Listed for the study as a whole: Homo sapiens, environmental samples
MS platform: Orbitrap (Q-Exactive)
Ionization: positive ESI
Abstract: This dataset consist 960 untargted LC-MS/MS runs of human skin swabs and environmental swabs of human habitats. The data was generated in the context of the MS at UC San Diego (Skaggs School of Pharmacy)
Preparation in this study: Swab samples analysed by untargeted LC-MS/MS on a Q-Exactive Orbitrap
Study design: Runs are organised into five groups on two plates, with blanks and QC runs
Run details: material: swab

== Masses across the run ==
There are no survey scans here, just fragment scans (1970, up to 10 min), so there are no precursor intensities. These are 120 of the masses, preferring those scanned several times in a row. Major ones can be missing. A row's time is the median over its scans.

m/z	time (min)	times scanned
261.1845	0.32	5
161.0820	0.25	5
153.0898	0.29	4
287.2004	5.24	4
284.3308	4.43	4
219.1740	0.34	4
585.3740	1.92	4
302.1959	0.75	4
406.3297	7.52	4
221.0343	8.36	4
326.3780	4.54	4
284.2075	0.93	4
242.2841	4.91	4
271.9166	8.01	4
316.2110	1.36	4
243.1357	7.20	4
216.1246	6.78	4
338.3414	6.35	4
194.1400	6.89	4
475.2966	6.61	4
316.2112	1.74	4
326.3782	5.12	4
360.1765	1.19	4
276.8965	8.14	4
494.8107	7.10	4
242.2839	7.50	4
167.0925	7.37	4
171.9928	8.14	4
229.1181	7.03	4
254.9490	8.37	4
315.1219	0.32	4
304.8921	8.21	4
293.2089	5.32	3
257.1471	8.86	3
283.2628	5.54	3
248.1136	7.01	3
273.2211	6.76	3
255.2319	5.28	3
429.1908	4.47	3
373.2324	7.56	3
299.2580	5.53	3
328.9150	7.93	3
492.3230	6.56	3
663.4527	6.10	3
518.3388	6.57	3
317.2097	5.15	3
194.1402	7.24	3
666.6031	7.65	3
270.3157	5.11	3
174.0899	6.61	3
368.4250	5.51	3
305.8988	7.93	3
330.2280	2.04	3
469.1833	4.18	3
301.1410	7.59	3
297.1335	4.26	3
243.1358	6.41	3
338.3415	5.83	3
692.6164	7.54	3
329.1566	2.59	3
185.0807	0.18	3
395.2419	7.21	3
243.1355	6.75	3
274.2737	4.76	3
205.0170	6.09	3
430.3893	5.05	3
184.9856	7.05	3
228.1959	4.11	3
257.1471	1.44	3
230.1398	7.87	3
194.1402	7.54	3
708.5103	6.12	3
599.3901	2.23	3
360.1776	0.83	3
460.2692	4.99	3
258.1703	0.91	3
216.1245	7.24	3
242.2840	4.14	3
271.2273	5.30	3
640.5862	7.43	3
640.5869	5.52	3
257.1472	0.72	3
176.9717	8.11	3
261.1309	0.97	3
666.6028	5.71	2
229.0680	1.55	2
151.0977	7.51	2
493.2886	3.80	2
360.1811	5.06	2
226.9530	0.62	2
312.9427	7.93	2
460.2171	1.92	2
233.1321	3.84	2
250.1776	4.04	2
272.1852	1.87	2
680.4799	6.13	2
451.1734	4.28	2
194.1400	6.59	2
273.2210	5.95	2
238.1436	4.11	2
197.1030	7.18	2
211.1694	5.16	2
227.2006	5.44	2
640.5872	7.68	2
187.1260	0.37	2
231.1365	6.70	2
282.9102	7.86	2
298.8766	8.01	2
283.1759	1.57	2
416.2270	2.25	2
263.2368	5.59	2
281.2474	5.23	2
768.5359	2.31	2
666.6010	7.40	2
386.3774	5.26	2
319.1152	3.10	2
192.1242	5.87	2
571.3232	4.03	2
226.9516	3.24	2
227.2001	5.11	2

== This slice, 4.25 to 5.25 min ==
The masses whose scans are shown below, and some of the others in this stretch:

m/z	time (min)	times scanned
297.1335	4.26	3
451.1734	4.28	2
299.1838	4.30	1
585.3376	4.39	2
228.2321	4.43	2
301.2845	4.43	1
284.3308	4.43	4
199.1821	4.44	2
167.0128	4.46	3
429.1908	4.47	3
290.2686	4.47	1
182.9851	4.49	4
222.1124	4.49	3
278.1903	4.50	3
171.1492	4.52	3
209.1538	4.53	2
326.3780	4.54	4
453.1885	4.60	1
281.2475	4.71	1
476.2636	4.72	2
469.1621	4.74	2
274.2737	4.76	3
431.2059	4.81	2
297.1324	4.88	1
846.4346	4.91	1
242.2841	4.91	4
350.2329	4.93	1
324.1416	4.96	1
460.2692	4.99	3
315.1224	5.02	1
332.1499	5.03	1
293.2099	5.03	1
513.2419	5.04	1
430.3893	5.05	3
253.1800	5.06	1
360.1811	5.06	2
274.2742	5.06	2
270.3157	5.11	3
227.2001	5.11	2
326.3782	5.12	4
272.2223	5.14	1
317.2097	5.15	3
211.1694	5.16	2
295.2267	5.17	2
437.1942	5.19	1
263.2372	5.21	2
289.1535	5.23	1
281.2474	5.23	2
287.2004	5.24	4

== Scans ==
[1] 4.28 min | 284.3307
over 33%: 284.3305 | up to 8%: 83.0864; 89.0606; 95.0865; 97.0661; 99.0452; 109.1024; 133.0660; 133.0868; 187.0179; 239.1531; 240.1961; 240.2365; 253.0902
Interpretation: Tentative composition C19H42N+. A better scan would help confirm this.

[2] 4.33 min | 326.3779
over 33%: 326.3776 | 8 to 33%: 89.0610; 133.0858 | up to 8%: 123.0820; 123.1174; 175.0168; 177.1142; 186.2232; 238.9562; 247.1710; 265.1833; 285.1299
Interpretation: The ion is C22H48N+.

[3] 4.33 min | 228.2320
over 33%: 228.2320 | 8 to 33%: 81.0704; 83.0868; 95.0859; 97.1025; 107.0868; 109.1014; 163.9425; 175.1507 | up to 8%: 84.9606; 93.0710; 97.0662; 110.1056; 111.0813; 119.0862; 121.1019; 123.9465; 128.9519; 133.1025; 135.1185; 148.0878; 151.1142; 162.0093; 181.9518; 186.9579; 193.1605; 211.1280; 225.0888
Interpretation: The ion is C14H30NO+. A better scan would help confirm this.

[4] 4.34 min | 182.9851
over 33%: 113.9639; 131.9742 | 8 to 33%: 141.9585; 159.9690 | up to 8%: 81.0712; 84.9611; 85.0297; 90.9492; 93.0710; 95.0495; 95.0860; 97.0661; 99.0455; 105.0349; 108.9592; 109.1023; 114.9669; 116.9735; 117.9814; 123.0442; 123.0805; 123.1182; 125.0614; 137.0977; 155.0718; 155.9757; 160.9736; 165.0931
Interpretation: Reads as iron adduct ion (FeC5H7N2O2+). A better scan would help confirm this.

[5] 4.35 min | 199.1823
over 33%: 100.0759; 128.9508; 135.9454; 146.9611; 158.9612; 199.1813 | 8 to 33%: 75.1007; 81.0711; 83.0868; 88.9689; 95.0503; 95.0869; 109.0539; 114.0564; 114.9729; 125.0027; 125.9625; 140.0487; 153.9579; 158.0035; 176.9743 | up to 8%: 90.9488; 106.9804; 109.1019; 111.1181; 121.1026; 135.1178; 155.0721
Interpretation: Fragments with one fitting formula: 109.1019 C8H13+, 100.0759 C5H10NO+. No formula scored well. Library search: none.

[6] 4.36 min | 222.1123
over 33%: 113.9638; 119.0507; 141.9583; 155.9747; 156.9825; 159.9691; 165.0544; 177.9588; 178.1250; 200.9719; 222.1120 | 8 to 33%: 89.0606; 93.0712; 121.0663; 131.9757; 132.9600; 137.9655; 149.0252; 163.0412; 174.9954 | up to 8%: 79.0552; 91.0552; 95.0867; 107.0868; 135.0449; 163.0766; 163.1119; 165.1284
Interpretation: Tentative composition C12H16NO3+. A better scan would help confirm this. Much of the strong signal is not assigned to this ion.

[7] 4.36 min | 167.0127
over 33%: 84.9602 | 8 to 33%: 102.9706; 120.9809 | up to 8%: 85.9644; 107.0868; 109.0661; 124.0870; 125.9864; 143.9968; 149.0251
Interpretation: Likely inorganic or metal-containing ion.

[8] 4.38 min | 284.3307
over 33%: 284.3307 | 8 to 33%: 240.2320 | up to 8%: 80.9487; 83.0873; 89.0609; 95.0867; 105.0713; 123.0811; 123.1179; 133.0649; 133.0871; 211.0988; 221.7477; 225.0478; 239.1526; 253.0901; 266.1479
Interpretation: Tentative composition C19H42N+. A better scan would help confirm this.

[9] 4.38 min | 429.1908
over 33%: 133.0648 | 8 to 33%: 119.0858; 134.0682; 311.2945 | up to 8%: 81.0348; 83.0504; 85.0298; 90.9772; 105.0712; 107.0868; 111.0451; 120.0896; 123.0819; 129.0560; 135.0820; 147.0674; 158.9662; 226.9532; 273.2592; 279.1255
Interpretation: Tentative composition C24H29O7+. A better scan would help confirm this.
Peak assignments:
  119.0858 C9H11+
  133.0648 C9H9O+

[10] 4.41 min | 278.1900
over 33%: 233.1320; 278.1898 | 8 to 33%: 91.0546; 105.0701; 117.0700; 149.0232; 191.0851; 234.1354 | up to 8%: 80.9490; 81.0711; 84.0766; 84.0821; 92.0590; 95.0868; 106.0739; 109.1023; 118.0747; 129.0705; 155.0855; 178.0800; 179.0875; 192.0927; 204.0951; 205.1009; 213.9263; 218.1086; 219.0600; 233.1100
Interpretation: The ion is C20H24N+.
Peak assignments:
  91.0546 C7H7+
  105.0701 C8H9+
  117.0700 C9H9+
  129.0705 C10H9+
  155.0855 C12H11+
  191.0851 C15H11+ loss of C5H13N
  205.1009 C16H13+ loss of C4H11N
  278.1898 precursor

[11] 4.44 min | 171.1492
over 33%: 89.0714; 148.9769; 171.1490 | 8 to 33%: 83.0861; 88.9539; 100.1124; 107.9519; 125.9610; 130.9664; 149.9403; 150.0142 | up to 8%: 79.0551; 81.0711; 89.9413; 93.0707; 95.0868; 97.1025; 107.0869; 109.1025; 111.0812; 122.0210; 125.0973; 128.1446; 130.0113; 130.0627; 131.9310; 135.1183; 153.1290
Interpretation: Likely formula C9H18N2O ([M+H]+, ion C9H19N2O+).

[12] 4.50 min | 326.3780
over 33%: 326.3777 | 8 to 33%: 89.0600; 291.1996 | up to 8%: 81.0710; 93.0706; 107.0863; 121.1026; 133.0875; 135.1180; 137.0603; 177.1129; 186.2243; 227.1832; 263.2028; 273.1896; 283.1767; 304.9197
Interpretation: Tentative composition C22H48N+. A better scan would help confirm this.

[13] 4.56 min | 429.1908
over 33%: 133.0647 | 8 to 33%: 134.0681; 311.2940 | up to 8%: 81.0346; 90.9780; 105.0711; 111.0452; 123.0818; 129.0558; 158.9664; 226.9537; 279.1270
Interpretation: Tentative composition C24H29O7+. A better scan would help confirm this.
Peak assignments:
  133.0647 C9H9O+

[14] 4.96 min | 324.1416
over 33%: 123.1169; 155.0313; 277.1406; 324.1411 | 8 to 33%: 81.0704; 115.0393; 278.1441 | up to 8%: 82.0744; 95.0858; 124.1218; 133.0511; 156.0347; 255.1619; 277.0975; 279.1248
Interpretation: Likely formula C14H23NO6 ([M+Na]+, ion C14H23NNaO6+).
Peak assignments:
  81.0704 C6H9+
  95.0858 C7H11+
  115.0393 C5H7O3+
  123.1169 C9H15+
  155.0313 C5H8NaO4+
  324.1411 precursor

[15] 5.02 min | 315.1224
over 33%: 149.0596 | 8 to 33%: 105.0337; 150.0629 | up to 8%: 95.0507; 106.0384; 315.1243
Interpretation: Likely Diethylene glycol dibenzoate, O=C(OCCOCCOC(=O)c1ccccc1)c1ccccc1 or a close isomer (C18H18O5, [M+H]+).
Peak assignments:
  105.0337 C7H5O+
  149.0596 C9H9O2+
  315.1243 precursor
Ranked candidates for C18H18O5 [M+H]+:
  Diethylene glycol dibenzoate, O=C(OCCOCCOC(=O)c1ccccc1)c1ccccc1: 42%
  other: 58%

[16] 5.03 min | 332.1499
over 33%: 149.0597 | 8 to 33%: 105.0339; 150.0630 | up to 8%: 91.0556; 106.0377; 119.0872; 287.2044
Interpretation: Appears at about the same time as scan 15, and together they fit one molecule, C18H18O5, as [M+H]+ there and [M+NH4]+ here. Best structure, with high confidence: Diethylene glycol dibenzoate, O=C(OCCOCCOC(=O)c1ccccc1)c1ccccc1 (C18H18O5, [M+NH4]+).
Peak assignments:
  105.0339 C7H5O+ benzoyl
  149.0597 C9H9O2+ (piece *CCOC(=O)c1ccccc1)
Ranked candidates for C18H18O5 [M+NH4]+:
  Diethylene glycol dibenzoate, O=C(OCCOCCOC(=O)c1ccccc1)c1ccccc1: 97%
  other: 3%

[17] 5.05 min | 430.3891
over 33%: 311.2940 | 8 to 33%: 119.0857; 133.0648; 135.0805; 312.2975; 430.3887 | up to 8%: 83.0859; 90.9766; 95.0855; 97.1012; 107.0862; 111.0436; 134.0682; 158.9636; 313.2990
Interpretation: The ion is C25H52NO4+.
Peak assignments:
  119.0857 C9H11+
  133.0648 C9H9O+
  135.0805 C9H11O+
  311.2940 C20H39O2+
  430.3887 precursor

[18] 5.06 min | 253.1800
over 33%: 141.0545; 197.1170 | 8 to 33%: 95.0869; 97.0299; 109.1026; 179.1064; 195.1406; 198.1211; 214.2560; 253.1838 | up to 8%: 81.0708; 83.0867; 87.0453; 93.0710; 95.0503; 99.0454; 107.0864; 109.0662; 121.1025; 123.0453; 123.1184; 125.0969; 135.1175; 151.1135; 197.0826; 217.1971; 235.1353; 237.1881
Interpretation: Likely formula C15H24O3 ([M+H]+, ion C15H25O3+).
Peak assignments:
  81.0708 C6H9+
  93.0710 C7H9+
  107.0864 C8H11+
  121.1025 C9H13+
  123.0453 C7H7O2+
  141.0545 C7H9O3+
  179.1064 C11H15O2+ loss of C4H10O
  197.1170 C11H17O3+ loss of C4H8

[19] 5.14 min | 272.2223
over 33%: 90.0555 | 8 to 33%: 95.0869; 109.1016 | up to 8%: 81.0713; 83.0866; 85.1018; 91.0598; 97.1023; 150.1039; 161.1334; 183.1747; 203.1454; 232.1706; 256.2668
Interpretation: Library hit: CCCCCCCCCCCC(=O)NC(C)C(=O)O; C15H29NO3; [M+H]+. Alternative with the same formula: N-Dodecanoyl-N-methylglycine.
Peak assignments:
  83.0866 C6H11+
  85.1018 C6H13+
  90.0555 C3H8NO2+
  109.1016 C8H13+
  183.1747 C12H23O+ loss of C3H7NO2

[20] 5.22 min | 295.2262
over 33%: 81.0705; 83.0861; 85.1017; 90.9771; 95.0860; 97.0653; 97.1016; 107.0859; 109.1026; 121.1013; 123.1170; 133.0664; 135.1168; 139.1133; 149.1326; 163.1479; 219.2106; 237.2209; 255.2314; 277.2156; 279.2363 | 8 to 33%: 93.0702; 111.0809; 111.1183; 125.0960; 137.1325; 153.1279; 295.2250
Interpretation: The ion is C18H31O3+.
Peak assignments:
  81.0705 C6H9+
  83.0861 C6H11+
  85.1017 C6H13+
  93.0702 C7H9+
  95.0860 C7H11+
  97.0653 C6H9O+
  97.1016 C7H13+
  107.0859 C8H11+
  111.0809 C7H11O+
  121.1013 C9H13+
  123.1170 C9H15+
  125.0960 C8H13O+
  135.1168 C10H15+
  137.1325 C10H17+
  149.1326 C11H17+
  153.1279 C10H17O+
  163.1479 C12H19+
  219.2106 C16H27+ loss of C2H4O3
  237.2209 C16H29O+ loss of C2H2O2
  295.2250 precursor

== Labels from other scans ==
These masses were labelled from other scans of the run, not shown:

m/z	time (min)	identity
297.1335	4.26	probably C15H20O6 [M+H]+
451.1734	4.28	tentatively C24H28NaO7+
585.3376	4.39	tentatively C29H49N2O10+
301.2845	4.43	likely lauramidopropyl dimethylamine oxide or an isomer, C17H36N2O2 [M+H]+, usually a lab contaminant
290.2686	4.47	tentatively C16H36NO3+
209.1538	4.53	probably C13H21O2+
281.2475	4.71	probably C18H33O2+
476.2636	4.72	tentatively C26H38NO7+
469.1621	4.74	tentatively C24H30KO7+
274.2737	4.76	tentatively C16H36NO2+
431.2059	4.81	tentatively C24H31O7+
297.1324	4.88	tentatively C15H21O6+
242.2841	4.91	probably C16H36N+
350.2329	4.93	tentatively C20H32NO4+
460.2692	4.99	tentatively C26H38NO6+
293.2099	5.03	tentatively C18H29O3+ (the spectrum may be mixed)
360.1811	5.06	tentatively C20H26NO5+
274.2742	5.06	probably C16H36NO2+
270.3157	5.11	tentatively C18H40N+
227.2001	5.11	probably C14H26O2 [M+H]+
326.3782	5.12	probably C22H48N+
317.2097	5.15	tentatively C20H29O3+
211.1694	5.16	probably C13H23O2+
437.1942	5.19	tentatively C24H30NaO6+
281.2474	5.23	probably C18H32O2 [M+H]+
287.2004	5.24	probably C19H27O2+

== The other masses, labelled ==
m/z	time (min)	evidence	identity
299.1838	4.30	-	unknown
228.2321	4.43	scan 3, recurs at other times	probably C14H30NO+ (perhaps background, or a peak's tail)
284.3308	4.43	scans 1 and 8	tentatively C19H42N+
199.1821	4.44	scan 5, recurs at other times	unknown (perhaps background, or a peak's tail)
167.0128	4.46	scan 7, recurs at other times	probably an inorganic or metal-containing ion (perhaps background, or a peak's tail)
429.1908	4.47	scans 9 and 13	tentatively C24H29O7+
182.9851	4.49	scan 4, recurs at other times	probably an iron adduct ion (perhaps background, or a peak's tail)
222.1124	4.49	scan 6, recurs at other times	tentatively C12H16NO3+ (the spectrum may be mixed) (perhaps background, or a peak's tail)
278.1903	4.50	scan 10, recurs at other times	C20H24N+ (perhaps background, or a peak's tail)
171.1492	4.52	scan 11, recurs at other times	probably C9H18N2O [M+H]+ (perhaps background, or a peak's tail)
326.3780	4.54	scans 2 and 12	probably C22H48N+
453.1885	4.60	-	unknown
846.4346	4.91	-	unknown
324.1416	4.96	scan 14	probably C14H23NO6 [M+Na]+
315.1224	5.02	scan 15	likely Diethylene glycol dibenzoate or an isomer, C18H18O5 [M+H]+, usually a lab contaminant
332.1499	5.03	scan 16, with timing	probably [M+NH4]+ of the molecule that gives 315.1224 (likely Diethylene glycol dibenzoate or an isomer), usually a lab contaminant
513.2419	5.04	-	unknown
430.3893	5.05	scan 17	C25H52NO4+
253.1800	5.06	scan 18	probably C15H24O3 [M+H]+
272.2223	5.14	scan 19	putatively CCCCCCCCCCCC(=O)NC(C)C(=O)O or an isomer, C15H29NO3 [M+H]+
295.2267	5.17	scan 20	C18H31O3+
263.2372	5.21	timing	probably [M+H-H2O]+ of the molecule that gives 281.2474 (C18H32O2)
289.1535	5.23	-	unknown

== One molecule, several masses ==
- At 5.02 min, 2 masses probably come from one molecule, likely Diethylene glycol dibenzoate or an isomer (C18H18O5), usually a lab contaminant: 315.1224 [M+H]+ and 332.1499 [M+NH4]+.
- At 5.23 min, 2 masses probably come from one molecule, C18H32O2: 281.2474 [M+H]+ and 263.2372 [M+H-H2O]+.